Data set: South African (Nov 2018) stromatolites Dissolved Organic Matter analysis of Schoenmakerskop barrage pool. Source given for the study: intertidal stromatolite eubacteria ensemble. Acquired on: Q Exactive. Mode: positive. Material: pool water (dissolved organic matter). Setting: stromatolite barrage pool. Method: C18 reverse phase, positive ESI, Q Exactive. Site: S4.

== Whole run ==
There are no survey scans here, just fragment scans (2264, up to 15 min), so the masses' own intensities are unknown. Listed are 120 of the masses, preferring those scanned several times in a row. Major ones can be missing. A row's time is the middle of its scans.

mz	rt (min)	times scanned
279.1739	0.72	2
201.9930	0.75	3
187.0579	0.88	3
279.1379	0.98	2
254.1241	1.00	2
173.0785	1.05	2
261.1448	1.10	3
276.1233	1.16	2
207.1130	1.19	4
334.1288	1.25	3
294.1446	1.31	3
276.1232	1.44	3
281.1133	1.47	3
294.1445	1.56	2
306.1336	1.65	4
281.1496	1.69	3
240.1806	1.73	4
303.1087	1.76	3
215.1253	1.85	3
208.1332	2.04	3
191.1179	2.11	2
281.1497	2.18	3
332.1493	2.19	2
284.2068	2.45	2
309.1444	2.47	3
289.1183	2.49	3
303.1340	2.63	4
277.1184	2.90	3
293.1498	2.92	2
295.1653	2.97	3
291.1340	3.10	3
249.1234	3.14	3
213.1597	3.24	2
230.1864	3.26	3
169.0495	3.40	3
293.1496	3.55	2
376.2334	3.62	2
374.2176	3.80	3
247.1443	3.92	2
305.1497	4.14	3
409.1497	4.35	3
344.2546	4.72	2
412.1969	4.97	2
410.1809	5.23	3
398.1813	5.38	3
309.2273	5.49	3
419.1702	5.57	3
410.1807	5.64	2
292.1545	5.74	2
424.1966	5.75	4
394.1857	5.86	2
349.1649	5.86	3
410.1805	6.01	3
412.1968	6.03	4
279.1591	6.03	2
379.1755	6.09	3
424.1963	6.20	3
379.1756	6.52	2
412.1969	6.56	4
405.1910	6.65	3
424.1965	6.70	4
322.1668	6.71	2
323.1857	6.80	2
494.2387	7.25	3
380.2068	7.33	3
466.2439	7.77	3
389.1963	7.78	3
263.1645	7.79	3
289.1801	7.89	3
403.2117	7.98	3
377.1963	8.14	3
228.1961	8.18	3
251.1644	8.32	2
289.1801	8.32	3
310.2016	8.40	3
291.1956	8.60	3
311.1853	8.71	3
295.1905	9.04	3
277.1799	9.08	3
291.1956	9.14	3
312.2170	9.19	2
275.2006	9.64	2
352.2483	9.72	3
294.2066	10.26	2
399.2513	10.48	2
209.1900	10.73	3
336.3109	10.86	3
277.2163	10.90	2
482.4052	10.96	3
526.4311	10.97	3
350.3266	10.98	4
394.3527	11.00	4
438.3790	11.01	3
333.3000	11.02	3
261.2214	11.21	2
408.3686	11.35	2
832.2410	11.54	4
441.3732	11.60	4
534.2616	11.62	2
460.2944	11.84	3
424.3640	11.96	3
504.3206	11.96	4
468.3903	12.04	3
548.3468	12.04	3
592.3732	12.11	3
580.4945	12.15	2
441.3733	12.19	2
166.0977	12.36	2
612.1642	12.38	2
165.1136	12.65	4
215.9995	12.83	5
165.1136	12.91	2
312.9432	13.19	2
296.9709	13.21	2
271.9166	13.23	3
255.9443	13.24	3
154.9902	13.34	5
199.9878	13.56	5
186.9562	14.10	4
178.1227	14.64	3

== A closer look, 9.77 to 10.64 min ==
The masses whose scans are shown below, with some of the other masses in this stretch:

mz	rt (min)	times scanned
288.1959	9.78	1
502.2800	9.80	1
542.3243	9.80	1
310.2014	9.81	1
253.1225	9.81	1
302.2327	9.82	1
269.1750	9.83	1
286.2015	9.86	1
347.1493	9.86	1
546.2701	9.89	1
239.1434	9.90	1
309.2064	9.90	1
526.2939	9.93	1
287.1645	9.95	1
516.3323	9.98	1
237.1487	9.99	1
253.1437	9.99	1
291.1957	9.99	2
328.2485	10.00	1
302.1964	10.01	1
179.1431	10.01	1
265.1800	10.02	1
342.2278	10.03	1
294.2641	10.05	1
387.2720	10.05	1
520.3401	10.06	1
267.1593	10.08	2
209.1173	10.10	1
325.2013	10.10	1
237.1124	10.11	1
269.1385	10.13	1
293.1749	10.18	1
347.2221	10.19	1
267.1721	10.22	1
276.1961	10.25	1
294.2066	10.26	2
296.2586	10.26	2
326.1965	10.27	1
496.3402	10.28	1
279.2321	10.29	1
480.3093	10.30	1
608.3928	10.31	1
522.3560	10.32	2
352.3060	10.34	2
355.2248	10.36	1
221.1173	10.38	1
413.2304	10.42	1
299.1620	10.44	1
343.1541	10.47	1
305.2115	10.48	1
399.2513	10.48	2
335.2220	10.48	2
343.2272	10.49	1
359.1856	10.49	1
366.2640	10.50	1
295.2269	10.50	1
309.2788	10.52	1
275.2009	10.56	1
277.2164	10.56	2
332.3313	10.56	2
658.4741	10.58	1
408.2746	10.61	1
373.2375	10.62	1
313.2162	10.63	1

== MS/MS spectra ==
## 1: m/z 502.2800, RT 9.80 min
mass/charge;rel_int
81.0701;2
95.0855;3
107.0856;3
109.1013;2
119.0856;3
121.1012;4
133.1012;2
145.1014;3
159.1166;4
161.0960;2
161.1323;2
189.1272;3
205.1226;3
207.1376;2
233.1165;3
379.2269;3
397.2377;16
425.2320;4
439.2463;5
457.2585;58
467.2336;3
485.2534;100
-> Ion C28H40NO7+, likely [M+NH4]+ of C28H36O7; structure open. Confidence 0.95.
Annotated peaks: 159.1166: C12H15+; 397.2377: C25H33O4+; 425.2320: C26H33O5+ (C2H7NO2 lost); 439.2463: C27H35O5+ (CH5NO2 lost); 457.2585: C27H37O6+ (CH3NO lost); 485.2534: C28H37O7+ (NH3 lost)

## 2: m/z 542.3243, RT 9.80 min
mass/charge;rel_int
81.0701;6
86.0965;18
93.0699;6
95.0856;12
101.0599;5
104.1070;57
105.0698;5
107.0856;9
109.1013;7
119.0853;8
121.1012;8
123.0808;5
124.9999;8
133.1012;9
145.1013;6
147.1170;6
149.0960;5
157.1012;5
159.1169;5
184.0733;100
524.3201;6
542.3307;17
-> Lipid: LPC 20:5 (C28H48NO7P, [M+H]+).
Annotated peaks: 81.0701: C6H9+; 86.0965: C5H12N+; 93.0699: C7H9+; 95.0856: C7H11+; 101.0599: C5H9O2+; 104.1070: C5H14NO+; 105.0698: C8H9+; 107.0856: C8H11+; 109.1013: C8H13+; 119.0853: C9H11+; 123.0808: C8H11O+; 124.9999: C2H6O4P+; 133.1012: C10H13+; 145.1013: C11H13+; 147.1170: C11H15+; 149.0960: C10H13O+; 157.1012: C12H13+; 159.1169: C12H15+; 184.0733: C5H15NO4P+

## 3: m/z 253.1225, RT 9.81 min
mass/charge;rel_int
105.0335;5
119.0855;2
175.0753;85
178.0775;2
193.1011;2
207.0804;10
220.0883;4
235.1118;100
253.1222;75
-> Ion C17H17O2+, likely [M+H]+ of C17H16O2; structure open. Confidence 0.99.
Annotated peaks: 105.0335: C7H5O+; 175.0753: C11H11O2+ (C6H6 lost); 207.0804: C15H11O+ (C2H6O lost); 235.1118: C17H15O+ (H2O lost); 253.1222: C17H17O2+ precursor

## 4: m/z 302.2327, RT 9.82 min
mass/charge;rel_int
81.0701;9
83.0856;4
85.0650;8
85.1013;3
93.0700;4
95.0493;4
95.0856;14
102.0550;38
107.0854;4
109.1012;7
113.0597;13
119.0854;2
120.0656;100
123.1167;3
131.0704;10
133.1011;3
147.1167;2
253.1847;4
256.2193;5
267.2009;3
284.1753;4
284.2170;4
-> Ion C16H32NO4+, likely [M+H]+ of C16H31NO4; structure open. Confidence 0.96.
Annotated peaks: 81.0701: C6H9+; 85.0650: C5H9O+; 95.0493: C6H7O+; 95.0856: C7H11+; 102.0550: C4H8NO2+; 109.1012: C8H13+; 113.0597: C6H9O2+; 120.0656: C4H10NO3+; 131.0704: C6H11O3+

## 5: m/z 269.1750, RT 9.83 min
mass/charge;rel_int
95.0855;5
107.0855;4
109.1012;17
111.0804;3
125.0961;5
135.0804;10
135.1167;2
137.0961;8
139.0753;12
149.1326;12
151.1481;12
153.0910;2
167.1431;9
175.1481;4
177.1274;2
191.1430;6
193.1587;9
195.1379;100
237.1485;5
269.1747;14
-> Ion C15H25O4+, likely [M+H]+ of C15H24O4; structure open. Confidence 0.91.
Annotated peaks: 95.0855: C7H11+; 107.0855: C8H11+; 109.1012: C8H13+; 125.0961: C8H13O+; 135.0804: C9H11O+; 137.0961: C9H13O+; 139.0753: C8H11O2+; 149.1326: C11H17+; 151.1481: C11H19+; 167.1431: C11H19O+; 175.1481: C13H19+ (C2H6O4 lost); 191.1430: C13H19O+ (C2H6O3 lost); 193.1587: C13H21O+ (C2H4O3 lost); 195.1379: C12H19O2+ (C3H6O2 lost); 237.1485: C14H21O3+ (CH4O lost); 269.1747: C15H25O4+ precursor

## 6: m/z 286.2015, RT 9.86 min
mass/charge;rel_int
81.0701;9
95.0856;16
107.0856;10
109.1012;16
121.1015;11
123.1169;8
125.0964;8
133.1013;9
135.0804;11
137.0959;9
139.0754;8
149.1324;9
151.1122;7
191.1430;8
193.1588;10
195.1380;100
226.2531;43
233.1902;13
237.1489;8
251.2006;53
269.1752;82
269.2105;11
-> Comes out with scan 5, and the two masses fit one molecule, C15H24O4, as [M+H]+ there and [M+NH4]+ here. So this ion is probably C15H28NO4+.
Annotated peaks: 81.0701: C6H9+; 95.0856: C7H11+; 107.0856: C8H11+; 109.1012: C8H13+; 123.1169: C9H15+; 125.0964: C8H13O+; 133.1013: C10H13+; 135.0804: C9H11O+; 137.0959: C9H13O+; 139.0754: C8H11O2+; 149.1324: C11H17+; 151.1122: C10H15O+; 191.1430: C13H19O+; 193.1588: C13H21O+ (C2H7NO3 lost); 195.1380: C12H19O2+ (C3H9NO2 lost); 237.1489: C14H21O3+; 269.1752: C15H25O4+ (NH3 lost)

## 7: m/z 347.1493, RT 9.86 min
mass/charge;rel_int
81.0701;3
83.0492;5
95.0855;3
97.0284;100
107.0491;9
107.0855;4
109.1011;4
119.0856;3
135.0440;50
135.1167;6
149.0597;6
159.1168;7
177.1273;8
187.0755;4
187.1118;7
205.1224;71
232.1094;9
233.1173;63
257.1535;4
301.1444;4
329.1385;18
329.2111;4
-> The ion is C19H23O6+. Confidence 1.00.
Annotated peaks: 83.0492: C5H7O+; 97.0284: C5H5O2+; 107.0491: C7H7O+; 107.0855: C8H11+; 109.1011: C8H13+; 135.0440: C8H7O2+; 135.1167: C10H15+; 149.0597: C9H9O2+; 159.1168: C12H15+; 177.1273: C12H17O+; 187.1118: C13H15O+; 205.1224: C13H17O2+; 233.1173: C14H17O3+; 329.1385: C19H21O5+ (H2O lost)

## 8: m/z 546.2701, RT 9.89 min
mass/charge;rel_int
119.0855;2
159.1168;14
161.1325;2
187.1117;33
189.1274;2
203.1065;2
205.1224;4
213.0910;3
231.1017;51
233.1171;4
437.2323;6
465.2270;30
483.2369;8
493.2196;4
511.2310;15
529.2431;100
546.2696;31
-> Ion C29H40NO9+, likely [M+NH4]+ of C29H36O9; structure open. Confidence 0.82.
Annotated peaks: 159.1168: C12H15+; 187.1117: C13H15O+; 205.1224: C13H17O2+; 231.1017: C14H15O3+; 437.2323: C27H33O5+; 465.2270: C28H33O6+; 483.2369: C28H35O7+ (CH5NO2 lost); 511.2310: C29H35O8+ (H2O + NH3 lost); 529.2431: C29H37O9+ (NH3 lost); 546.2696: C29H40NO9+ precursor

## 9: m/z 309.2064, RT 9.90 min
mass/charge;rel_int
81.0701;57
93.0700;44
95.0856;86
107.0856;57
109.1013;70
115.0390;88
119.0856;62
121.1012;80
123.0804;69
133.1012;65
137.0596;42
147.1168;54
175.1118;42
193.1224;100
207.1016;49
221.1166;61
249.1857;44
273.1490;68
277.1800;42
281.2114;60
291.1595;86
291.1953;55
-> Best ion formula, uncertain: C18H29O4+. Confidence 0.88.
Annotated peaks: 81.0701: C6H9+; 93.0700: C7H9+; 95.0856: C7H11+; 107.0856: C8H11+; 109.1013: C8H13+; 115.0390: C5H7O3+; 119.0856: C9H11+; 123.0804: C8H11O+; 133.1012: C10H13+; 137.0596: C8H9O2+; 147.1168: C11H15+; 175.1118: C12H15O+; 193.1224: C12H17O2+; 207.1016: C12H15O3+; 221.1166: C13H17O3+ (C5H12O lost); 249.1857: C16H25O2+ (C2H4O2 lost); 277.1800: C17H25O3+ (CH4O lost); 281.2114: C17H29O3+ (CO lost); 291.1953: C18H27O3+ (H2O lost)

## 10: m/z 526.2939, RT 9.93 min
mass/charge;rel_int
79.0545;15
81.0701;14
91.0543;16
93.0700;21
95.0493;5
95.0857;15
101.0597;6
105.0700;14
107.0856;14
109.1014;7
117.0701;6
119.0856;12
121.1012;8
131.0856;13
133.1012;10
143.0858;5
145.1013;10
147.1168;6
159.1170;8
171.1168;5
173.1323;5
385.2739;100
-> lysophosphatidylethanolamine; LPE 22:6; C27H44NO7P; [M+H]+.
Annotated peaks: 79.0545: C6H7+; 81.0701: C6H9+; 91.0543: C7H7+; 93.0700: C7H9+; 95.0493: C6H7O+; 95.0857: C7H11+; 101.0597: C5H9O2+; 105.0700: C8H9+; 107.0856: C8H11+; 109.1014: C8H13+; 117.0701: C9H9+; 119.0856: C9H11+; 131.0856: C10H11+; 133.1012: C10H13+; 143.0858: C11H11+; 145.1013: C11H13+; 147.1168: C11H15+; 159.1170: C12H15+; 171.1168: C13H15+; 173.1323: C13H17+; 385.2739: C25H37O3+

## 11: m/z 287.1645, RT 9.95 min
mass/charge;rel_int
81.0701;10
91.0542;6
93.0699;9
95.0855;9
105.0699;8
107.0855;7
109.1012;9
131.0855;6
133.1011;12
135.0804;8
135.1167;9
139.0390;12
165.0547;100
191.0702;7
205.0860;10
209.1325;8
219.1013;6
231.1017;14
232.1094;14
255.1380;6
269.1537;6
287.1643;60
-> The ion is C18H23O3+. Confidence 1.00.
Annotated peaks: 81.0701: C6H9+; 91.0542: C7H7+; 93.0699: C7H9+; 95.0855: C7H11+; 105.0699: C8H9+; 107.0855: C8H11+; 109.1012: C8H13+; 131.0855: C10H11+; 133.1011: C10H13+; 135.0804: C9H11O+; 135.1167: C10H15+; 139.0390: C7H7O3+; 165.0547: C9H9O3+; 191.0702: C11H11O3+ (C7H12 lost); 205.0860: C12H13O3+ (C6H10 lost); 209.1325: C16H17+ (C2H6O3 lost); 219.1013: C13H15O3+ (C5H8 lost); 231.1017: C14H15O3+ (C4H8 lost); 232.1094: C14H16O3+•; 255.1380: C17H19O2+ (CH4O lost); 269.1537: C18H21O2+ (H2O lost); 287.1643: C18H23O3+ precursor

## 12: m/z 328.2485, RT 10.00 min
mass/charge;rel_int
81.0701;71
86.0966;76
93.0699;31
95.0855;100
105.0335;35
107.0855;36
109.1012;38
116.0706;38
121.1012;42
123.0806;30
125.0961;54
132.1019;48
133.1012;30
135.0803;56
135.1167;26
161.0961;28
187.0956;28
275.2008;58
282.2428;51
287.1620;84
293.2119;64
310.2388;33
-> Ion C18H34NO4+, likely [M+H]+ of C18H33NO4; structure open. Confidence 0.84. Class: Carboxylic acids and derivatives.
Annotated peaks: 81.0701: C6H9+; 86.0966: C5H12N+; 93.0699: C7H9+; 95.0855: C7H11+; 105.0335: C7H5O+; 107.0855: C8H11+; 109.1012: C8H13+; 116.0706: C5H10NO2+; 123.0806: C8H11O+; 125.0961: C8H13O+; 132.1019: C6H14NO2+; 133.1012: C10H13+; 135.0803: C9H11O+; 135.1167: C10H15+; 161.0961: C11H13O+; 187.0956: C9H15O4+; 275.2008: C18H27O2+ (2 H2O + NH3 lost); 282.2428: C17H32NO2+ (CH2O2 lost); 293.2119: C18H29O3+ (H2O + NH3 lost)

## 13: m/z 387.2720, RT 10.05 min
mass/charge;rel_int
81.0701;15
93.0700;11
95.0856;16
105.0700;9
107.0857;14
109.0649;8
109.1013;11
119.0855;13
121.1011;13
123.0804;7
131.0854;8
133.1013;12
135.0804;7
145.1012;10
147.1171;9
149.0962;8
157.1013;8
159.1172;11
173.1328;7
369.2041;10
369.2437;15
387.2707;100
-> Ion C19H40NaO6+, likely [M+Na]+ of C19H40O6; structure open. Another ion of the same compound would help confirm this. Confidence 0.83.
Annotated peaks: 81.0701: C6H9+; 93.0700: C7H9+; 95.0856: C7H11+; 105.0700: C8H9+; 107.0857: C8H11+; 109.0649: C7H9O+; 109.1013: C8H13+; 119.0855: C9H11+; 123.0804: C8H11O+; 131.0854: C10H11+; 133.1013: C10H13+; 135.0804: C9H11O+; 145.1012: C11H13+; 147.1171: C11H15+; 149.0962: C10H13O+; 157.1013: C12H13+; 159.1172: C12H15+; 173.1328: C13H17+; 387.2707: C19H40NaO6+ precursor

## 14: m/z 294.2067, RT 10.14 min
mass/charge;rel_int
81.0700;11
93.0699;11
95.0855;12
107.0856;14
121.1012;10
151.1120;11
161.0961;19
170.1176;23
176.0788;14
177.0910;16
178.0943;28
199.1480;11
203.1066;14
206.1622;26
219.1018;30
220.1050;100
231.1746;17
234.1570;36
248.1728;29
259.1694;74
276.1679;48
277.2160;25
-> Best ion formula, uncertain: C17H28NO3+. Some main peaks are unassigned, so the spectrum may be mixed.

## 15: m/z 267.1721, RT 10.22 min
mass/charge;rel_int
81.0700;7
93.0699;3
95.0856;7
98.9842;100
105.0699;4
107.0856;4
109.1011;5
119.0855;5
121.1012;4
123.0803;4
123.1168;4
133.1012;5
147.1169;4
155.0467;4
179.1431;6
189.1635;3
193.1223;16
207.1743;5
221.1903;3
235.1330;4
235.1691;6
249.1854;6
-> [M+H]+ of C12H27O4P; best candidate, uncertain: Tributyl phosphate, CCCCOP(=O)(OCCCC)OCCCC. Confidence 0.57. Class: Organic phosphoric acids and derivatives.
Annotated peaks: 81.0700: C6H9+; 95.0856: C7H11+; 98.9842: H4O4P+; 107.0856: C8H11+; 109.1011: C8H13+; 119.0855: C9H11+; 123.1168: C9H15+; 133.1012: C10H13+; 155.0467: C4H12O4P+; 179.1431: C12H19O+
Chance of each structure for C12H27O4P [M+H]+: Tributyl phosphate, CCCCOP(=O)(OCCCC)OCCCC, p=0.57; Triisobutyl phosphate, CC(C)COP(=O)(OCC(C)C)OCC(C)C, p=0.06; other, p=0.37

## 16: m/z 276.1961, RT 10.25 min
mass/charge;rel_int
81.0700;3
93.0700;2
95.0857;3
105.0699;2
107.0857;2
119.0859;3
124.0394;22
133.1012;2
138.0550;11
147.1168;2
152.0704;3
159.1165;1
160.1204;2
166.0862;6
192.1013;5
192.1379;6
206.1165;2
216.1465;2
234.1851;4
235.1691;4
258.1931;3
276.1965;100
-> Ion C17H26NO2+, likely [M+H]+ of C17H25NO2; structure open. Confidence 0.84.
Annotated peaks: 81.0700: C6H9+; 93.0700: C7H9+; 95.0857: C7H11+; 105.0699: C8H9+; 107.0857: C8H11+; 119.0859: C9H11+; 124.0394: C6H6NO2+; 133.1012: C10H13+; 138.0550: C7H8NO2+; 147.1168: C11H15+; 152.0704: C8H10NO2+; 159.1165: C12H15+; 166.0862: C9H12NO2+; 192.1013: C11H14NO2+ (C6H12 lost); 192.1379: C12H18NO+ (C5H8O lost); 234.1851: C15H24NO+ (C2H2O lost); 235.1691: C15H23O2+ (C2H3N lost); 276.1965: C17H26NO2+ precursor

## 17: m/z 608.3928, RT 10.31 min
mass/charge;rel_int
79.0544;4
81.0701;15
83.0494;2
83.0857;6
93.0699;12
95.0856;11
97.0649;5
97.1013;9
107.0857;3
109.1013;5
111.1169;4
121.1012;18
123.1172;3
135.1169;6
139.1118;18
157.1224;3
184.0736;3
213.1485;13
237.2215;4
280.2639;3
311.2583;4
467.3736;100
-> The ion is C30H59NO9P+. Confidence 0.95. Class: Glycerophospholipids.
Annotated peaks: 79.0544: C6H7+; 81.0701: C6H9+; 83.0857: C6H11+; 93.0699: C7H9+; 95.0856: C7H11+; 97.0649: C6H9O+; 97.1013: C7H13+; 109.1013: C8H13+; 111.1169: C8H15+; 135.1169: C10H15+; 139.1118: C9H15O+; 213.1485: C12H21O3+; 237.2215: C16H29O+; 311.2583: C19H35O3+; 467.3736: C28H51O5+

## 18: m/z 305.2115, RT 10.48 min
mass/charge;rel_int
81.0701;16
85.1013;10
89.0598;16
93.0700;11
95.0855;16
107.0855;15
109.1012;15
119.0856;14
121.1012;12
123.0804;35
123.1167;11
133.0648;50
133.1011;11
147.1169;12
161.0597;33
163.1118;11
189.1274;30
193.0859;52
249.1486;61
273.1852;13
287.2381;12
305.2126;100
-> The ion is C19H29O3+. Confidence 1.00.
Annotated peaks: 81.0701: C6H9+; 85.1013: C6H13+; 93.0700: C7H9+; 95.0855: C7H11+; 107.0855: C8H11+; 109.1012: C8H13+; 119.0856: C9H11+; 123.0804: C8H11O+; 123.1167: C9H15+; 133.0648: C9H9O+; 133.1011: C10H13+; 147.1169: C11H15+; 161.0597: C10H9O2+; 163.1118: C11H15O+; 189.1274: C13H17O+; 193.0859: C11H13O3+; 249.1486: C15H21O3+ (C4H8 lost); 273.1852: C18H25O2+ (CH4O lost); 305.2126: C19H29O3+ precursor

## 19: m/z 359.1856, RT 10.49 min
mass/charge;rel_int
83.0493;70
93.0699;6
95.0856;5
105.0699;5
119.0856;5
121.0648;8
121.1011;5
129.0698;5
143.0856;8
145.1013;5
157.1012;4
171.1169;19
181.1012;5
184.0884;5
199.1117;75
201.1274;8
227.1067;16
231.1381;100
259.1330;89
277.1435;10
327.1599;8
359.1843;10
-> The ion is C21H27O5+. Confidence 1.00.
Annotated peaks: 83.0493: C5H7O+; 93.0699: C7H9+; 95.0856: C7H11+; 105.0699: C8H9+; 119.0856: C9H11+; 121.0648: C8H9O+; 129.0698: C10H9+; 143.0856: C11H11+; 145.1013: C11H13+; 157.1012: C12H13+; 171.1169: C13H15+; 181.1012: C14H13+; 199.1117: C14H15O+; 201.1274: C14H17O+; 227.1067: C15H15O2+; 231.1381: C15H19O2+; 259.1330: C16H19O3+; 277.1435: C16H21O4+ (C5H6O lost); 327.1599: C20H23O4+ (CH4O lost); 359.1843: C21H27O5+ precursor

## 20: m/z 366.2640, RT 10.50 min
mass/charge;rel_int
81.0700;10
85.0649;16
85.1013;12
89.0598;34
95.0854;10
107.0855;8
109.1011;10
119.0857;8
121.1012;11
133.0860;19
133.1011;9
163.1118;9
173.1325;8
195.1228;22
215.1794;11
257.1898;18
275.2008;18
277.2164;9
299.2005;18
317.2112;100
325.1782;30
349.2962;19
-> Ion C21H36NO4+, likely [M+NH4]+ of C21H32O4; structure open. Confidence 0.98.
Annotated peaks: 81.0700: C6H9+; 85.0649: C5H9O+; 85.1013: C6H13+; 95.0854: C7H11+; 107.0855: C8H11+; 109.1011: C8H13+; 119.0857: C9H11+; 133.1011: C10H13+; 163.1118: C11H15O+; 173.1325: C13H17+; 215.1794: C16H23+; 257.1898: C18H25O+; 275.2008: C18H27O2+ (C3H9NO2 lost); 277.2164: C18H29O2+ (C3H7NO2 lost); 299.2005: C20H27O2+; 317.2112: C20H29O3+

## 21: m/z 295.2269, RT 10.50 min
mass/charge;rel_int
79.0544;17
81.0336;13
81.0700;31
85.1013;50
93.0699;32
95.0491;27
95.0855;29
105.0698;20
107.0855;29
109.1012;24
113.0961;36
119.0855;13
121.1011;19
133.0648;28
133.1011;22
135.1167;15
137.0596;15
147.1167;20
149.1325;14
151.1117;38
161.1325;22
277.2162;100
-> Ion C18H31O3+, likely [M+H]+ of C18H30O3; structure open. Confidence 0.84.
Annotated peaks: 79.0544: C6H7+; 81.0336: C5H5O+; 81.0700: C6H9+; 85.1013: C6H13+; 93.0699: C7H9+; 95.0491: C6H7O+; 95.0855: C7H11+; 105.0698: C8H9+; 107.0855: C8H11+; 109.1012: C8H13+; 113.0961: C7H13O+; 119.0855: C9H11+; 133.0648: C9H9O+; 133.1011: C10H13+; 135.1167: C10H15+; 137.0596: C8H9O2+; 147.1167: C11H15+; 149.1325: C11H17+; 151.1117: C10H15O+; 161.1325: C12H17+; 277.2162: C18H29O2+ (H2O lost)

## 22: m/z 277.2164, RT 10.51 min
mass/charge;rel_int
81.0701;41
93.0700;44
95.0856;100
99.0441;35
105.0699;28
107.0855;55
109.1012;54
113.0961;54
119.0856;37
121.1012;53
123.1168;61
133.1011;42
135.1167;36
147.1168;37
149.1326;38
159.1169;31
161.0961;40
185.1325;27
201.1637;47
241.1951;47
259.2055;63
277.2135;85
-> Elutes with scan 21, and the two masses fit one molecule, C18H30O3, as [M+H]+ there and [M+H-H2O]+ here. So this ion is probably C18H29O2+.
Annotated peaks: 81.0701: C6H9+; 93.0700: C7H9+; 95.0856: C7H11+; 99.0441: C5H7O2+; 105.0699: C8H9+; 107.0855: C8H11+; 109.1012: C8H13+; 113.0961: C7H13O+; 119.0856: C9H11+; 123.1168: C9H15+; 133.1011: C10H13+; 135.1167: C10H15+; 147.1168: C11H15+; 149.1326: C11H17+; 159.1169: C12H15+; 161.0961: C11H13O+; 201.1637: C15H21+ (C3H8O2 lost); 241.1951: C18H25+ (2 H2O lost); 259.2055: C18H27O+ (H2O lost); 277.2135: C18H29O2+ precursor

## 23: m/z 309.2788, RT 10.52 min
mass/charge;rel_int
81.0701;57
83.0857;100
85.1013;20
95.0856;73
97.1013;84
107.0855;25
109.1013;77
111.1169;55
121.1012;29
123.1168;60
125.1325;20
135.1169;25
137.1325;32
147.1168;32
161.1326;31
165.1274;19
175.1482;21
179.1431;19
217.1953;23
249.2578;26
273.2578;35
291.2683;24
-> The ion is C20H37O2+. Confidence 1.00.
Annotated peaks: 81.0701: C6H9+; 83.0857: C6H11+; 85.1013: C6H13+; 95.0856: C7H11+; 97.1013: C7H13+; 107.0855: C8H11+; 109.1013: C8H13+; 111.1169: C8H15+; 123.1168: C9H15+; 125.1325: C9H17+; 135.1169: C10H15+; 137.1325: C10H17+; 147.1168: C11H15+; 161.1326: C12H17+; 165.1274: C11H17O+; 179.1431: C12H19O+; 249.2578: C18H33+ (C2H4O2 lost); 273.2578: C20H33+ (2 H2O lost); 291.2683: C20H35O+ (H2O lost)

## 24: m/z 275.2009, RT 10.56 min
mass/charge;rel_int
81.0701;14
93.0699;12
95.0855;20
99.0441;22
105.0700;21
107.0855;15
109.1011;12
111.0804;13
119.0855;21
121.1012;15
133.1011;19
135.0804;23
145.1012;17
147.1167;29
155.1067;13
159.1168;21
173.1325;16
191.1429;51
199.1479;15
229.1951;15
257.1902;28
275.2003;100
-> The ion is C18H27O2+. Confidence 1.00.
Annotated peaks: 81.0701: C6H9+; 93.0699: C7H9+; 95.0855: C7H11+; 99.0441: C5H7O2+; 105.0700: C8H9+; 107.0855: C8H11+; 109.1011: C8H13+; 111.0804: C7H11O+; 119.0855: C9H11+; 133.1011: C10H13+; 135.0804: C9H11O+; 145.1012: C11H13+; 147.1167: C11H15+; 155.1067: C9H15O2+; 159.1168: C12H15+; 173.1325: C13H17+; 191.1429: C13H19O+ (C5H8O lost); 199.1479: C15H19+ (C3H8O2 lost); 229.1951: C17H25+ (CH2O2 lost); 257.1902: C18H25O+ (H2O lost); 275.2003: C18H27O2+ precursor

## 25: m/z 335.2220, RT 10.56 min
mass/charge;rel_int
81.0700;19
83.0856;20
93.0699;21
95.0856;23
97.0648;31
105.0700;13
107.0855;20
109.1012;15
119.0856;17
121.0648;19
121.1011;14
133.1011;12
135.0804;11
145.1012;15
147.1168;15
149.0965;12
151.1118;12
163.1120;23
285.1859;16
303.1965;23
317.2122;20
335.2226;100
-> Ion C20H31O4+, likely [M+H]+ of C20H30O4; structure open. Confidence 0.77.
Annotated peaks: 81.0700: C6H9+; 83.0856: C6H11+; 93.0699: C7H9+; 95.0856: C7H11+; 97.0648: C6H9O+; 105.0700: C8H9+; 107.0855: C8H11+; 109.1012: C8H13+; 119.0856: C9H11+; 121.0648: C8H9O+; 133.1011: C10H13+; 135.0804: C9H11O+; 145.1012: C11H13+; 147.1168: C11H15+; 149.0965: C10H13O+; 151.1118: C10H15O+; 163.1120: C11H15O+; 303.1965: C19H27O3+ (CH4O lost); 317.2122: C20H29O3+ (H2O lost); 335.2226: C20H31O4+ precursor

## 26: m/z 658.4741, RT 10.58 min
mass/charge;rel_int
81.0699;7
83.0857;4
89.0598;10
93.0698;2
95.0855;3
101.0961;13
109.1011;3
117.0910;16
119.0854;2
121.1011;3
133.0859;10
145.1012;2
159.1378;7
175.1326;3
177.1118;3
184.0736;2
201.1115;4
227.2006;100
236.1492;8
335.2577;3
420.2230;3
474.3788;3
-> Ion C32H68NO12+, likely [M+NH4]+ of C32H64O12; structure open. Confidence 0.97.
Annotated peaks: 81.0699: C6H9+; 83.0857: C6H11+; 89.0598: C4H9O2+; 101.0961: C6H13O+; 117.0910: C6H13O2+; 133.0859: C6H13O3+; 159.1378: C9H19O2+; 201.1115: C10H17O4+; 227.2006: C14H27O2+; 236.1492: C10H22NO5+
Chance of each structure for C32H64O12 [M+NH4]+: CCCCCCCCCCCC(=O)OCCOCCOCCOCCOCCOCCOCCOCCOCCOCCO, p=0.32; other, p=0.68

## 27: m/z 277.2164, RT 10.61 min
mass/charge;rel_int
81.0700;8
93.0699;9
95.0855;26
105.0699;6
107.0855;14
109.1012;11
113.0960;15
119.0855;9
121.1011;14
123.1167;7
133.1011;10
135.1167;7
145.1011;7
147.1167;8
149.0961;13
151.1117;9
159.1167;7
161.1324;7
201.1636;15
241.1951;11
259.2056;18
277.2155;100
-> Comes out with scan 21, and the two masses fit one molecule, C18H30O3, as [M+H]+ there and [M+H-H2O]+ here. So this ion is probably C18H29O2+.
Annotated peaks: 81.0700: C6H9+; 93.0699: C7H9+; 95.0855: C7H11+; 105.0699: C8H9+; 107.0855: C8H11+; 109.1012: C8H13+; 113.0960: C7H13O+; 119.0855: C9H11+; 123.1167: C9H15+; 133.1011: C10H13+; 135.1167: C10H15+; 145.1011: C11H13+; 147.1167: C11H15+; 149.0961: C10H13O+; 151.1117: C10H15O+; 159.1167: C12H15+; 161.1324: C12H17+; 201.1636: C15H21+ (C3H8O2 lost); 241.1951: C18H25+ (2 H2O lost); 259.2056: C18H27O+ (H2O lost); 277.2155: C18H29O2+ precursor

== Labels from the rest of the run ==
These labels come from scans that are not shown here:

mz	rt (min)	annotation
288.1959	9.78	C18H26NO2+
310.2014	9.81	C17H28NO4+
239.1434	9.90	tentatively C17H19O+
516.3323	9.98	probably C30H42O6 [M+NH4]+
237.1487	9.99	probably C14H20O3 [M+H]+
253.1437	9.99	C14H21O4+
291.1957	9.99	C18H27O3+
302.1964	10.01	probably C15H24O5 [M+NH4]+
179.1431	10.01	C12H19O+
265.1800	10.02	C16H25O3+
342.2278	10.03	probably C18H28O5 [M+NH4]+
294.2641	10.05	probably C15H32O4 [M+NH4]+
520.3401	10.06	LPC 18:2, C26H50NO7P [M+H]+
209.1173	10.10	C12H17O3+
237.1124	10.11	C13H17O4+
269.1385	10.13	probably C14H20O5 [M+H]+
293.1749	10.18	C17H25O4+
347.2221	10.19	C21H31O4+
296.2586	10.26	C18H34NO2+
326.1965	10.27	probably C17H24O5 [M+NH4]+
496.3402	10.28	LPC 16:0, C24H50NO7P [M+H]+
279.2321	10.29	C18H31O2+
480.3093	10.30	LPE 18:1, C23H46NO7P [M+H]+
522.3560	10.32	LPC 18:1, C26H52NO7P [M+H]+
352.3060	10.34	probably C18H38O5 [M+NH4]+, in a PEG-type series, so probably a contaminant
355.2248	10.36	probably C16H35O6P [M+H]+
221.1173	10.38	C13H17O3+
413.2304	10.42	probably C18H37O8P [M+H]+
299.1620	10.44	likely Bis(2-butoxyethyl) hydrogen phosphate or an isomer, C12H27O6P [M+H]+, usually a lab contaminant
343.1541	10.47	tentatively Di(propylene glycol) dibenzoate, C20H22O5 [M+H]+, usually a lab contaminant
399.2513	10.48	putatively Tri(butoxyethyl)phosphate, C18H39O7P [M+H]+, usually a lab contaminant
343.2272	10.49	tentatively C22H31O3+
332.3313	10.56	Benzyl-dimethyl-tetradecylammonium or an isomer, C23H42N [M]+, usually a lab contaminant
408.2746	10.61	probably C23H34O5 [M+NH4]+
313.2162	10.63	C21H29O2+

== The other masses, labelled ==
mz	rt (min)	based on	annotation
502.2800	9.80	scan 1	probably C28H36O7 [M+NH4]+
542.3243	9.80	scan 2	LPC 20:5, C28H48NO7P [M+H]+
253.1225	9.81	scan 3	probably C17H16O2 [M+H]+
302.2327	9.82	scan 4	probably C16H31NO4 [M+H]+
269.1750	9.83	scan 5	probably C15H24O4 [M+H]+
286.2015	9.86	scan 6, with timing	probably [M+NH4]+ of the molecule that gives 269.1750 (C15H24O4)
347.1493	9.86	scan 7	C19H23O6+
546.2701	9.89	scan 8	probably C29H36O9 [M+NH4]+
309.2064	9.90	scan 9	tentatively C18H29O4+
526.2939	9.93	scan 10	LPE 22:6, C27H44NO7P [M+H]+
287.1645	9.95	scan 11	C18H23O3+
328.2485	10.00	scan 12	probably C18H33NO4 [M+H]+
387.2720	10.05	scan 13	probably C19H40O6 [M+Na]+
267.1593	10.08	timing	probably [M+H-H2O]+ of the molecule that gives 302.1964 (C15H24O5)
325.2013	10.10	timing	probably [M+H]+ of the molecule that gives 342.2278 (C18H28O5)
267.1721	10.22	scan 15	tentatively Tributyl phosphate, C12H27O4P [M+H]+, usually a lab contaminant
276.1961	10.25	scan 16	probably C17H25NO2 [M+H]+
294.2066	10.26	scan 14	tentatively C17H28NO3+ (the spectrum may be mixed)
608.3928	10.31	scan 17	C30H59NO9P+
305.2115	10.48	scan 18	C19H29O3+
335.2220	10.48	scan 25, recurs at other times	probably C20H30O4 [M+H]+ (perhaps background, or a peak's tail)
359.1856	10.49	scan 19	C21H27O5+
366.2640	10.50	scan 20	probably C21H32O4 [M+NH4]+
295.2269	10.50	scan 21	probably C18H30O3 [M+H]+
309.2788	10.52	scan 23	C20H37O2+
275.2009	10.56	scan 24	C18H27O2+
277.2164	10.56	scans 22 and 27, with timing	probably [M+H-H2O]+ of the molecule that gives 295.2269 (C18H30O3)
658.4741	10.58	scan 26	probably C32H64O12 [M+NH4]+
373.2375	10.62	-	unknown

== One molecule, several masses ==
- At 9.83 min, 2 masses probably come from one molecule, C15H24O4: 269.1750 [M+H]+ and 286.2015 [M+NH4]+.
- At 10.01 min, 2 masses probably come from one molecule, C15H24O5: 302.1964 [M+NH4]+ and 267.1593 [M+H-H2O]+.
- At 10.03 min, 2 masses probably come from one molecule, C18H28O5: 342.2278 [M+NH4]+ and 325.2013 [M+H]+.
- At 10.50 min, 2 masses probably come from one molecule, C18H30O3: 295.2269 [M+H]+ and 277.2164 [M+H-H2O]+.